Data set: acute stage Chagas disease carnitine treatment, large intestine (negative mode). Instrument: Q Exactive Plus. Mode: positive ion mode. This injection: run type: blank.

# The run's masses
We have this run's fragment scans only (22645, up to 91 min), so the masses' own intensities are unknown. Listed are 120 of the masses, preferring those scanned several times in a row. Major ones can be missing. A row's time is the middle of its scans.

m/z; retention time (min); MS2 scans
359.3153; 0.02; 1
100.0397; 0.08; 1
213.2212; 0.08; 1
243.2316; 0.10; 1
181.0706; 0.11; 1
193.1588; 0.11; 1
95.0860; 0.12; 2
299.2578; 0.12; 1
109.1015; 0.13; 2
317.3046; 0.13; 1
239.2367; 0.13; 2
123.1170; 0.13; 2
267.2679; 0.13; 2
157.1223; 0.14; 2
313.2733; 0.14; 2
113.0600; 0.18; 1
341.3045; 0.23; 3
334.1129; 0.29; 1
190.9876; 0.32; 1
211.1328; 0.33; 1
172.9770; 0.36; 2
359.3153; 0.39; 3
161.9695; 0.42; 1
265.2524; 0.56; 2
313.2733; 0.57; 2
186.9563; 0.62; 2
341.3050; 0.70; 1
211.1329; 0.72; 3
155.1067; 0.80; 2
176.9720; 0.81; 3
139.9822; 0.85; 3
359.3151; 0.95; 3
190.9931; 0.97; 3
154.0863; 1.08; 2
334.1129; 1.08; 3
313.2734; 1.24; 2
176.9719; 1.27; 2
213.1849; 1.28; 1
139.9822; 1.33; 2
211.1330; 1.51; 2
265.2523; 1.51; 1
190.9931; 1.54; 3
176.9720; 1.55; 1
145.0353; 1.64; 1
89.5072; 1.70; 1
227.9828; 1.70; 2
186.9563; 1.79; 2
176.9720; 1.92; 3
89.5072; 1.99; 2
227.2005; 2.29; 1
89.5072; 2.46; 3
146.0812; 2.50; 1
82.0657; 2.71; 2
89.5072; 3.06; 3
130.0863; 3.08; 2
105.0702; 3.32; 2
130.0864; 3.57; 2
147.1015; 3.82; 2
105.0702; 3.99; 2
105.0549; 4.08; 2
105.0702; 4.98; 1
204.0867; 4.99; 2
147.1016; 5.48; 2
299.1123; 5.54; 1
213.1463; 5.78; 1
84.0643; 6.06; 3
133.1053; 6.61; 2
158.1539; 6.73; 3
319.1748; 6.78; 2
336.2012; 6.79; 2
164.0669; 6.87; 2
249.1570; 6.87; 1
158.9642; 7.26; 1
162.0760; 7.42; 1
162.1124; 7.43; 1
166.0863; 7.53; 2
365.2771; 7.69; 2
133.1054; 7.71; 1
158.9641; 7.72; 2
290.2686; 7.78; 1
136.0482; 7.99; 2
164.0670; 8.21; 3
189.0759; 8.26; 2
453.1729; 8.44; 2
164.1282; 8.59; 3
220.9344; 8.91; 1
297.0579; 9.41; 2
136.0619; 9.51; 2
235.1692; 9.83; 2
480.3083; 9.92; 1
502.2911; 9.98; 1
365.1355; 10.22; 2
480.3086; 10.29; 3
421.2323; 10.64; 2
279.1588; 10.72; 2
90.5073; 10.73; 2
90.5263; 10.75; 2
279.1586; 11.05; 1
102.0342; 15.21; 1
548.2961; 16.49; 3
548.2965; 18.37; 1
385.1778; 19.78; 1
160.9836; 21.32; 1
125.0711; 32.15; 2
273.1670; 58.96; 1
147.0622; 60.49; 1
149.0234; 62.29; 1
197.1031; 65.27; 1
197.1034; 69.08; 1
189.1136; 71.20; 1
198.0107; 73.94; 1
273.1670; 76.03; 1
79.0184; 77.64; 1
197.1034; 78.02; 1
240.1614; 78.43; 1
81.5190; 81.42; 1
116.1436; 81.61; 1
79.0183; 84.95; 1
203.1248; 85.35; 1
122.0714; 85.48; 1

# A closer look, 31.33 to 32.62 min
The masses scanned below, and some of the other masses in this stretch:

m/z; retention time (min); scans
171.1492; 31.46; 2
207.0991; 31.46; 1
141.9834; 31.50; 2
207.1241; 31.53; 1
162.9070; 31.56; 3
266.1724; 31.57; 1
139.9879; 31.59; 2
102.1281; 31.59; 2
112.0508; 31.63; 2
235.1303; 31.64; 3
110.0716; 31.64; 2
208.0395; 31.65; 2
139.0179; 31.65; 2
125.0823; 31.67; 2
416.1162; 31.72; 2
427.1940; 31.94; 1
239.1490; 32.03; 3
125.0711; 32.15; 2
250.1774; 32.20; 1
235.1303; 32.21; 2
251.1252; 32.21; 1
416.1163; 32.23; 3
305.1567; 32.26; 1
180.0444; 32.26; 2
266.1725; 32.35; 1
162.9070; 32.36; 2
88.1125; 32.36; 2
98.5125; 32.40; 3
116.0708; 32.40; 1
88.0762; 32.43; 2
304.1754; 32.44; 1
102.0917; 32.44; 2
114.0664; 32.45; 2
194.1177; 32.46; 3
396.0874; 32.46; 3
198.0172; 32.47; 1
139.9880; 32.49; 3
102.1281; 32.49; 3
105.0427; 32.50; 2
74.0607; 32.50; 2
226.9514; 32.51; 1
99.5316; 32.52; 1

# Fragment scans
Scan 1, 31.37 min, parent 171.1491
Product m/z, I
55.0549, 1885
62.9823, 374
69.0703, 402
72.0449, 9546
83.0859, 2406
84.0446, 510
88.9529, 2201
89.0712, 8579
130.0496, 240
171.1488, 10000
Likely formula C9H18N2O ([M+H]+, ion C9H19N2O+). (p = 0.90).
Structure candidates for C9H18N2O [M+H]+, most likely first:
  3-Cyclohexyl-1,1-dimethylurea, CN(C)C(=O)NC1CCCCC1: 35%
  other: 65%
Annotated peaks:
  171.1488 = precursor
  89.0712 = C3H9N2O+ loss of C6H10
  84.0446 = C4H6NO+ loss of C5H13N
  83.0859 = C6H11+ loss of C3H8N2O
  72.0449 = C3H6NO+ loss of C6H13N
  69.0703 = C5H9+ loss of C4H10N2O
  55.0549 = C4H7+ loss of C5H12N2O

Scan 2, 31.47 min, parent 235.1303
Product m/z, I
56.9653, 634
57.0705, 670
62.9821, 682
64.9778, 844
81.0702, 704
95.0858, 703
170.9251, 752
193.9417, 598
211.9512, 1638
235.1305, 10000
Small ions: 95.0858 C7H11+, 81.0702 C6H9+.

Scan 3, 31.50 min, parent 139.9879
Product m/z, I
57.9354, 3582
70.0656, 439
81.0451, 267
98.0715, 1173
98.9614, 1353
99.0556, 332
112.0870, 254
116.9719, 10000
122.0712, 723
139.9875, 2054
Reads as inorganic or metal-containing ion. This scan alone may not settle the call. (p = 0.78)

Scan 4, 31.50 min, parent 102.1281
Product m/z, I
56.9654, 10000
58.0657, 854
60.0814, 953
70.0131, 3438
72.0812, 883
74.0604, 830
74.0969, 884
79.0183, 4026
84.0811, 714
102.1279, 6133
Small ions: 74.0969 C4H12N+, 72.0812 C4H10N+.

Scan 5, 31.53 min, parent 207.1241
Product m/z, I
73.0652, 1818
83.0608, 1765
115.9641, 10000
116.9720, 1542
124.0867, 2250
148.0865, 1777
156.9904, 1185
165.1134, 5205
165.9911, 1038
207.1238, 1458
Composition C10H15N4O+; not identified further.

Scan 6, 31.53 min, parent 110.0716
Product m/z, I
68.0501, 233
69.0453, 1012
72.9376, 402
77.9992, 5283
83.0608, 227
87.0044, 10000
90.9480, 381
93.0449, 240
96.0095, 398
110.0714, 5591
Likely formula C5H7N3 ([M+H]+, ion C5H8N3+). Some main peaks are unassigned, so the spectrum may be mixed.

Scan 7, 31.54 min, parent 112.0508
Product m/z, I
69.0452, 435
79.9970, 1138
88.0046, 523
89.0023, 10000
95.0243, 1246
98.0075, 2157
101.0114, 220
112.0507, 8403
Tentative composition C4H6N3O+. Some main peaks are unassigned, so the spectrum may be mixed.

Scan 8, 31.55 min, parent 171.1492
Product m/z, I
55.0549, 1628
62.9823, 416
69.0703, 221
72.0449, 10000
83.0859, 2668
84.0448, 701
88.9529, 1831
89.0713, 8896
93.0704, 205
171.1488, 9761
Likely formula C9H18N2O ([M+H]+, ion C9H19N2O+). (p = 0.89).
Structure candidates for C9H18N2O [M+H]+, most likely first:
  3-Cyclohexyl-1,1-dimethylurea, CN(C)C(=O)NC1CCCCC1: 35%
  other: 65%
Annotated peaks:
  171.1488 = precursor
  89.0713 = C3H9N2O+ loss of C6H10
  84.0448 = C4H6NO+ loss of C5H13N
  83.0859 = C6H11+ loss of C3H8N2O
  72.0449 = C3H6NO+ loss of C6H13N
  55.0549 = C4H7+ loss of C5H12N2O

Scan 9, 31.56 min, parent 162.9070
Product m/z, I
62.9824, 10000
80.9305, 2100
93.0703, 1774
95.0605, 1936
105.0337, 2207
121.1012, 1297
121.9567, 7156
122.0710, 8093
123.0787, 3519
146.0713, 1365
No confident match or formula.

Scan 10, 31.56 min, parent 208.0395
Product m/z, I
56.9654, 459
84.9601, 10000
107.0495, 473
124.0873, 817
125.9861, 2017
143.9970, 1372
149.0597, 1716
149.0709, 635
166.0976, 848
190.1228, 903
Reads as inorganic or metal-containing ion. (p = 0.80)

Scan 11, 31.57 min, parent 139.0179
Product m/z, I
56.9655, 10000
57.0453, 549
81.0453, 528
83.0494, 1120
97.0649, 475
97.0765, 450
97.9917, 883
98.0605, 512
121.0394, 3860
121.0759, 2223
Not annotated.

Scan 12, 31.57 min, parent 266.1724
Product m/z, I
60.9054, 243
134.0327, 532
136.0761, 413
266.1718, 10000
Composition C13H25NNaO3+; not identified further. Another ion of the same compound would help confirm this.

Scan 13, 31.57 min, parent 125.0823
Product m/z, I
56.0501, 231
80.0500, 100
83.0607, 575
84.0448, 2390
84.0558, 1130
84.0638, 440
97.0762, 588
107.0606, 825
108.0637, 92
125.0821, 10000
Small ions: 97.0762 C5H9N2+, 84.0558 C3H6N3+, 84.0448 C4H6NO+, 83.0607 C4H7N2+.

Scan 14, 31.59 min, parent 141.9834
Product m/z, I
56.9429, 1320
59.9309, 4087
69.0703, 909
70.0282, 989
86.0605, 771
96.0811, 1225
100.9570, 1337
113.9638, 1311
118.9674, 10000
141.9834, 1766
No annotation.

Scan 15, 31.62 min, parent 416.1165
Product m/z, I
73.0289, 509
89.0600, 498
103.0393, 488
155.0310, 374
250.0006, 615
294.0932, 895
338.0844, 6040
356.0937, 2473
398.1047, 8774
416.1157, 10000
Likely formula C15H23NO11 ([M+Na]+, ion C15H23NNaO11+). (p = 0.75).
Structure candidates for C15H23NO11 [M+Na]+, most likely first:
  CC(=O)NC1C(O)CC(O)(C(=O)O)OC1C(OC(C)=O)C(O)COC(C)=O: 13%
  CC(=O)NC1C(O)CC(O)(C(=O)O)OC1C(O)C(COC(C)=O)OC(C)=O: 8%
  CC(=O)NC(C(O)CC(=O)C(=O)O)C(O)C(OC(C)=O)C(O)COC(C)=O: 4%
  CC(=O)NC1C(OC(C)=O)CC(O)(C(=O)O)OC1C(O)C(O)COC(C)=O (in silico): 3%
  other: 72%
Annotated peaks:
  416.1157 = precursor
  398.1047 = C15H21NNaO10+ loss of H2O
  338.0844 = C13H17NNaO8+ loss of C2H6O3
  155.0310 = C5H8NaO4+
  103.0393 = C4H7O3+
  89.0600 = C4H9O2+
  73.0289 = C3H5O2+

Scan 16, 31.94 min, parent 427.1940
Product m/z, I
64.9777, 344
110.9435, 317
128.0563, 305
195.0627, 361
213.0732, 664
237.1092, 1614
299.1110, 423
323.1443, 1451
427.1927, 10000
Likely formula C19H32O9 ([M+Na]+, ion C19H32NaO9+). (p = 0.98). Likely class: Carboxylic acids and derivatives.
Structure candidates for C19H32O9 [M+Na]+, most likely first:
  CC(O)CC(=O)OC(C)CC(=O)OC(C)CC(=O)OC(C)CC(=O)OC(C)C (in silico): 20%
  other: 80%
Annotated peaks:
  427.1927 = precursor
  299.1110 = C12H20NaO7+ loss of C7H12O2
  237.1092 = C11H18NaO4+ loss of C8H14O5
  213.0732 = C8H14NaO5+
  195.0627 = C8H12NaO4+

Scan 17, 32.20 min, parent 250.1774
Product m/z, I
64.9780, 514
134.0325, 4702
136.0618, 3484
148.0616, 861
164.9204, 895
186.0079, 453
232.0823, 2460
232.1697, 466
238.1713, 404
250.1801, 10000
Small ions: 148.0616 C6H6N5+, 136.0618 C5H6N5+.

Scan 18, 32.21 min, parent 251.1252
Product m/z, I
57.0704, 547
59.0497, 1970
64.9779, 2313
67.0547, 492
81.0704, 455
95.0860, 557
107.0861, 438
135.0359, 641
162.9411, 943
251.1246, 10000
Tentative composition C12H20NaO4+. The call may need more than this one scan.

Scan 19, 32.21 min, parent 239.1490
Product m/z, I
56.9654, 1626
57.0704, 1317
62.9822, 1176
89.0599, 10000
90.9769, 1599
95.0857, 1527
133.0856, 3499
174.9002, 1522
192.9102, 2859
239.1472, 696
[M+H]+ of C10H22O6; a weak lead is pentaethylene glycol, OCCOCCOCCOCCOCCO or something close to it. (p = 0.67).
Structure candidates for C10H22O6 [M+H]+, most likely first:
  pentaethylene glycol, OCCOCCOCCOCCOCCO: 31%
  other: 69%
Annotated peaks:
  239.1472 = precursor
  133.0856 = C6H13O3+ loss of C4H10O3
  95.0857 = C7H11+
  89.0599 = C4H9O2+ loss of C6H14O4
  57.0704 = C4H9+ loss of C6H14O6

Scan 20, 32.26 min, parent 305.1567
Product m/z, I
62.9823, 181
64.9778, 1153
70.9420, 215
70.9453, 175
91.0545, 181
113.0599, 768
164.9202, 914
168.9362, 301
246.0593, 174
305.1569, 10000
Small ions: 113.0599 C6H9O2+, 91.0545 C7H7+.

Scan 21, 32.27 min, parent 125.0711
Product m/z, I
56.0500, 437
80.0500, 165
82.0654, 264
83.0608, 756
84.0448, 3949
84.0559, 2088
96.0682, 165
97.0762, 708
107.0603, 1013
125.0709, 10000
Composition C6H9N2O+; not identified further. (p = 1.00). Likely class: Diazines.
Annotated peaks:
  125.0709 = precursor
  107.0603 = C6H7N2+ loss of H2O
  97.0762 = C5H9N2+ loss of CO
  84.0448 = C4H6NO+ loss of C2H3N
  83.0608 = C4H7N2+ loss of C2H2O
  82.0654 = C5H8N+ loss of HNCO
  80.0500 = C5H6N+ loss of CH3NO
  56.0500 = C3H6N+ loss of C3H3NO

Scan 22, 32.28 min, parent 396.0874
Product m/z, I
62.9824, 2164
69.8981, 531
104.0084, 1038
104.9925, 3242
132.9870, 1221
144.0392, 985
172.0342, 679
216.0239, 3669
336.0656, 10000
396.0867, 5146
Losses from the precursor: C2H4O2 to 336.0656, C6H12O6 to 216.0239.

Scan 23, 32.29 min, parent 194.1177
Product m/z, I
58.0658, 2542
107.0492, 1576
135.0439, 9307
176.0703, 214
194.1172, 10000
Tentatively (4-carboxyphenyl)methyl-trimethylazanium, C[N+](C)(C)Cc1ccc(C(=O)O)cc1 (C11H16NO2, [M]+). (p = 0.58).
Structure candidates for C11H16NO2 [M]+, most likely first:
  (4-carboxyphenyl)methyl-trimethylazanium, C[N+](C)(C)Cc1ccc(C(=O)O)cc1: 58%
  (3-carboxyphenyl)methyl-trimethylazanium, C[N+](C)(C)Cc1cccc(C(=O)O)c1: 6%
  other: 36%
Annotated peaks:
  194.1172 = precursor
  135.0439 = C8H7O2+ loss of C3H9N
  107.0492 = C7H7O+ loss of C4H9NO
  58.0658 = C3H8N+ loss of C8H8O2

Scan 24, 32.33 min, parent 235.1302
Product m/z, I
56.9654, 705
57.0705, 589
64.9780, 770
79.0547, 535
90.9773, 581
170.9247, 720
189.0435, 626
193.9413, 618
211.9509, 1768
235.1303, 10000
Tentative composition C12H20NaO3+.

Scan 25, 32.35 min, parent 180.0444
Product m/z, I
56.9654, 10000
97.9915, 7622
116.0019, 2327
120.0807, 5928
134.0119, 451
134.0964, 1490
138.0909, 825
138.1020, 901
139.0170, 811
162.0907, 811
Probably not a sample metabolite as such: calcium adduct ion, CaC6H10N3O+. (p = 0.77)

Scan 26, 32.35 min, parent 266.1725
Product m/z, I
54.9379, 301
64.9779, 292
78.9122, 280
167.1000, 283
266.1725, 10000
Composition C13H25NNaO3+; not identified further. Another ion of the same compound would help confirm this.

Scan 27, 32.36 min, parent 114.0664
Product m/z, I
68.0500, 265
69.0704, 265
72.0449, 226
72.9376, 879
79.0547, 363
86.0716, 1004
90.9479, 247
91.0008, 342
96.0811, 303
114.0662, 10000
[M+H]+ of C4H7N3O; a weak lead is Creatinine, CN1CC(=O)NC1=N or something close to it.

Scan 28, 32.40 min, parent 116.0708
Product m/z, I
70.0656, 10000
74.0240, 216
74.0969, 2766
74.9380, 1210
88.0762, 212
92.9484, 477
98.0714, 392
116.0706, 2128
[M+H]+ of C5H9NO2, probably Proline, O=C(O)C1CCCN1. (p = 0.81). Likely class: Carboxylic acids and derivatives.
Structure candidates for C5H9NO2 [M+H]+, most likely first:
  Proline, O=C(O)C1CCCN1: 81%
  2-(prop-1-enylamino)acetic acid, CC=CNCC(=O)O: 3%
  other: 16%
Annotated peaks:
  116.0706 = precursor
  70.0656 = C4H8N+ pyrrolinium (proline/pyrrolidine immonium)

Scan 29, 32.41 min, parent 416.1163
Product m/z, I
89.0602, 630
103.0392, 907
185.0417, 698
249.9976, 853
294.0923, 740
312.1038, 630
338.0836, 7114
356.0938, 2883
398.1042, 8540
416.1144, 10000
Likely formula C15H23NO11 ([M+Na]+, ion C15H23NNaO11+).

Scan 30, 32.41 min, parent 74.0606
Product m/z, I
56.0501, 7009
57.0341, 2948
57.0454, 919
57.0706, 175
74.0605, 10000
Tentative composition C3H8NO+. (p = 0.89).
Structure candidates for C3H7NO [M+H]+, most likely first:
  2-aminoprop-2-en-1-ol, C=C(N)CO: 15%
  N-Methylacetamide, CNC(C)=O: 11%
  Propanamide, CCC(N)=O: 9%
  3-aminoprop-2-en-1-ol, NC=CCO: 8%
  Aminoacetone, CC(=O)CN: 7%
  other: 50%
Annotated peaks:
  74.0605 = precursor
  57.0341 = C3H5O+ loss of NH3
  56.0501 = C3H6N+ loss of H2O

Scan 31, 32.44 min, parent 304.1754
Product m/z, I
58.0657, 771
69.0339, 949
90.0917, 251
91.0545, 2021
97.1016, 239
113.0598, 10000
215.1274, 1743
[M+NH4]+ of C14H22O6, probably C=C(C)C(=O)OCCOCCOCCOC(=O)C(=C)C. (p = 0.74). Likely class: Carboxylic acids and derivatives.
Structure candidates for C14H22O6 [M+NH4]+, most likely first:
  C=C(C)C(=O)OCCOCCOCCOC(=O)C(=C)C: 74%
  other: 26%
Annotated peaks:
  215.1274 = C11H19O4+ loss of C3H7NO2
  113.0598 = C6H9O2+ (*CCOC(=O)C(=C)C)
  91.0545 = C7H7+
  69.0339 = C4H5O+ (*C(=O)C(=C)C)

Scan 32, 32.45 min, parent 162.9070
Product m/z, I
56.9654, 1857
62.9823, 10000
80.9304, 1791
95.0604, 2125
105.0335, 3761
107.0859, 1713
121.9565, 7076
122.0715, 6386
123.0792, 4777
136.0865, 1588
Not annotated.

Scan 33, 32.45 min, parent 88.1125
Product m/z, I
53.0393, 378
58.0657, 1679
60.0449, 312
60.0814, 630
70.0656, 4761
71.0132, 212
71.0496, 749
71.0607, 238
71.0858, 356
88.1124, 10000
Likely formula C5H13N ([M+H]+, ion C5H14N+).

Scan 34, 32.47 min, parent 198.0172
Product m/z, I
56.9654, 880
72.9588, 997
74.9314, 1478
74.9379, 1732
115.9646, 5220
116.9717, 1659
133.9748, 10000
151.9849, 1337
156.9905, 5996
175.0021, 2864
Reads as inorganic or metal-containing ion. (p = 0.80)

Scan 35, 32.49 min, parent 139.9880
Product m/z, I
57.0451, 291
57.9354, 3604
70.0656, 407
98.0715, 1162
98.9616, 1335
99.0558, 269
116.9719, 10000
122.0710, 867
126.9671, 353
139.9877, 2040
Unknown.

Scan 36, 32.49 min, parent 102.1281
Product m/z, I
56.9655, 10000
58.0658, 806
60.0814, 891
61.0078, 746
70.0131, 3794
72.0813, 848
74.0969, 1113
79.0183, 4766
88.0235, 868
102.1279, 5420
Losses from the precursor: C2H4 to 74.0969. Small ions: 74.0969 C4H12N+.

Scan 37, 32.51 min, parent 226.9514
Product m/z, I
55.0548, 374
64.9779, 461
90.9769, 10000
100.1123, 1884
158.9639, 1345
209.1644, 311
Reads as salt cluster ion. (p = 0.97)

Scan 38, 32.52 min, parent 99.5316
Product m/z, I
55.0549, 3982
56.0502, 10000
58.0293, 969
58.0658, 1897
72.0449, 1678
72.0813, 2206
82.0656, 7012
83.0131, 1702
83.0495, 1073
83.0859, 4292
Not annotated.

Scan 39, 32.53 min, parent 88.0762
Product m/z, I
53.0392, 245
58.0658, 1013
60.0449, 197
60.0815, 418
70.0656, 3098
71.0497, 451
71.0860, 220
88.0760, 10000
Likely formula C4H9NO ([M+H]+, ion C4H10NO+). (p = 0.82).
Structure candidates for C4H9NO [M+H]+, most likely first:
  2-methylazetidin-2-ol, CC1(O)CCN1: 7%
  3-aminobut-3-en-2-ol, C=C(N)C(C)O: 5%
  1-imino-2-methylpropan-2-ol, CC(C)(O)C=N: 3%
  other: 85%
Annotated peaks:
  88.0760 = precursor
  71.0497 = C4H7O+ loss of NH3
  70.0656 = C4H8N+ loss of H2O
  60.0815 = C3H10N+ loss of CO
  60.0449 = C2H6NO+ loss of C2H4
  58.0658 = C3H8N+ loss of CH2O
  53.0392 = C4H5+ loss of H2O + NH3

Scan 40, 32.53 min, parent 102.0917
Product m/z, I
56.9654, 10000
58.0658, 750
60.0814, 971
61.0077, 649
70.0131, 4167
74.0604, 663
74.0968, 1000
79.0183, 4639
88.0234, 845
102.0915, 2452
Losses from the precursor: CO to 74.0968. Small ions: 74.0968 C4H12N+, 74.0604 C3H8NO+.

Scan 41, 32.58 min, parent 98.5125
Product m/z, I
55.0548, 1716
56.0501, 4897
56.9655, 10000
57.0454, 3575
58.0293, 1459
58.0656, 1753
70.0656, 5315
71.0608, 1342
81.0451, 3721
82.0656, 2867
No confident match or formula.

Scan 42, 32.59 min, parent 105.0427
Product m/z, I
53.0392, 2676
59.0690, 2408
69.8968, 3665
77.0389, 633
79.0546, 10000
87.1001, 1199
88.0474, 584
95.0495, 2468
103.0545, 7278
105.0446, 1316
No confident match or formula.

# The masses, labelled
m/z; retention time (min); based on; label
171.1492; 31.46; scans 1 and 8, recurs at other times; probably C9H18N2O [M+H]+ (perhaps background, or a peak's tail)
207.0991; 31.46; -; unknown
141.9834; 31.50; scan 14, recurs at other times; unknown (perhaps background, or a peak's tail)
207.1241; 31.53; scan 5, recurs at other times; probably C10H15N4O+ (perhaps background, or a peak's tail)
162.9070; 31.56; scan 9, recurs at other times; unknown (perhaps background, or a peak's tail)
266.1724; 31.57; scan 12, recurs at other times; probably C13H25NNaO3+ (perhaps background, or a peak's tail)
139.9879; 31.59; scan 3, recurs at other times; probably an inorganic or metal-containing ion (perhaps background, or a peak's tail)
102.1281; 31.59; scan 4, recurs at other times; unknown (perhaps background, or a peak's tail)
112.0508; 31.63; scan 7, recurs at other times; tentatively C4H6N3O+ (the spectrum may be mixed) (perhaps background, or a peak's tail)
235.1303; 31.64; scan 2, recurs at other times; unknown (perhaps background, or a peak's tail)
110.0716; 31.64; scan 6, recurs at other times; probably C5H7N3 [M+H]+ (the spectrum may be mixed) (perhaps background, or a peak's tail)
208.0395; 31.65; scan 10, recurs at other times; probably an inorganic or metal-containing ion (perhaps background, or a peak's tail)
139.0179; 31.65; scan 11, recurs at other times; unknown (perhaps background, or a peak's tail)
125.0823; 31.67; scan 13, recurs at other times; unknown (perhaps background, or a peak's tail)
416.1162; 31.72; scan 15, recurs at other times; probably C15H23NO11 [M+Na]+ (perhaps background, or a peak's tail)
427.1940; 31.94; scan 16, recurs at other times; probably C19H32O9 [M+Na]+ (perhaps background, or a peak's tail)
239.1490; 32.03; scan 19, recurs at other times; tentatively pentaethylene glycol or an isomer, C10H22O6 [M+H]+, usually a lab contaminant (perhaps background, or a peak's tail)
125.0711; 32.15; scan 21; C6H9N2O+
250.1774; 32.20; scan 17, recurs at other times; unknown (perhaps background, or a peak's tail)
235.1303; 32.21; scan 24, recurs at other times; tentatively C12H20NaO3+ (perhaps background, or a peak's tail)
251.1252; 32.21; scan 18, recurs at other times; tentatively C12H20NaO4+ (perhaps background, or a peak's tail)
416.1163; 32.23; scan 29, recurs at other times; probably C15H23NO11 [M+Na]+ (perhaps background, or a peak's tail)
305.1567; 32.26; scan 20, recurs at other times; unknown (perhaps background, or a peak's tail)
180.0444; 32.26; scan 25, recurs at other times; probably a calcium adduct ion (perhaps background, or a peak's tail)
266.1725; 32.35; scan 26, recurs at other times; probably C13H25NNaO3+ (perhaps background, or a peak's tail)
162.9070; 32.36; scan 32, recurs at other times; unknown (perhaps background, or a peak's tail)
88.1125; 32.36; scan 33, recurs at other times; probably C5H13N [M+H]+ (perhaps background, or a peak's tail)
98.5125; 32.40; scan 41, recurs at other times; unknown (perhaps background, or a peak's tail)
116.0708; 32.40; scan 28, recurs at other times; likely Proline, C5H9NO2 [M+H]+ (perhaps background, or a peak's tail)
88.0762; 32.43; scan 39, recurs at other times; probably C4H9NO [M+H]+ (perhaps background, or a peak's tail)
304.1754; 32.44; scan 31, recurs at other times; likely C=C(C)C(=O)OCCOCCOCCOC(=O)C(=C)C, C14H22O6 [M+NH4]+, usually a lab contaminant (perhaps background, or a peak's tail)
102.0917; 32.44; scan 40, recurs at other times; unknown (perhaps background, or a peak's tail)
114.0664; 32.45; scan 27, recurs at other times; tentatively Creatinine or an isomer, C4H7N3O [M+H]+ (perhaps background, or a peak's tail)
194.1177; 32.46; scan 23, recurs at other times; tentatively (4-carboxyphenyl)methyl-trimethylazanium, C11H16NO2 [M]+, usually a lab contaminant (perhaps background, or a peak's tail)
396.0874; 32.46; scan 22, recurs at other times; unknown (perhaps background, or a peak's tail)
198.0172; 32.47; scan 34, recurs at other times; probably an inorganic or metal-containing ion (perhaps background, or a peak's tail)
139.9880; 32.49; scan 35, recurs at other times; unknown (perhaps background, or a peak's tail)
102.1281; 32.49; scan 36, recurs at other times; unknown (perhaps background, or a peak's tail)
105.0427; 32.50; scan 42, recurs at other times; unknown (perhaps background, or a peak's tail)
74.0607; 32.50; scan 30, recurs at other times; tentatively C3H8NO+ (perhaps background, or a peak's tail)
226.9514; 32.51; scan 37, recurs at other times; probably a salt cluster ion (perhaps background, or a peak's tail)
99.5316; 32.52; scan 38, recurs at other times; unknown (perhaps background, or a peak's tail)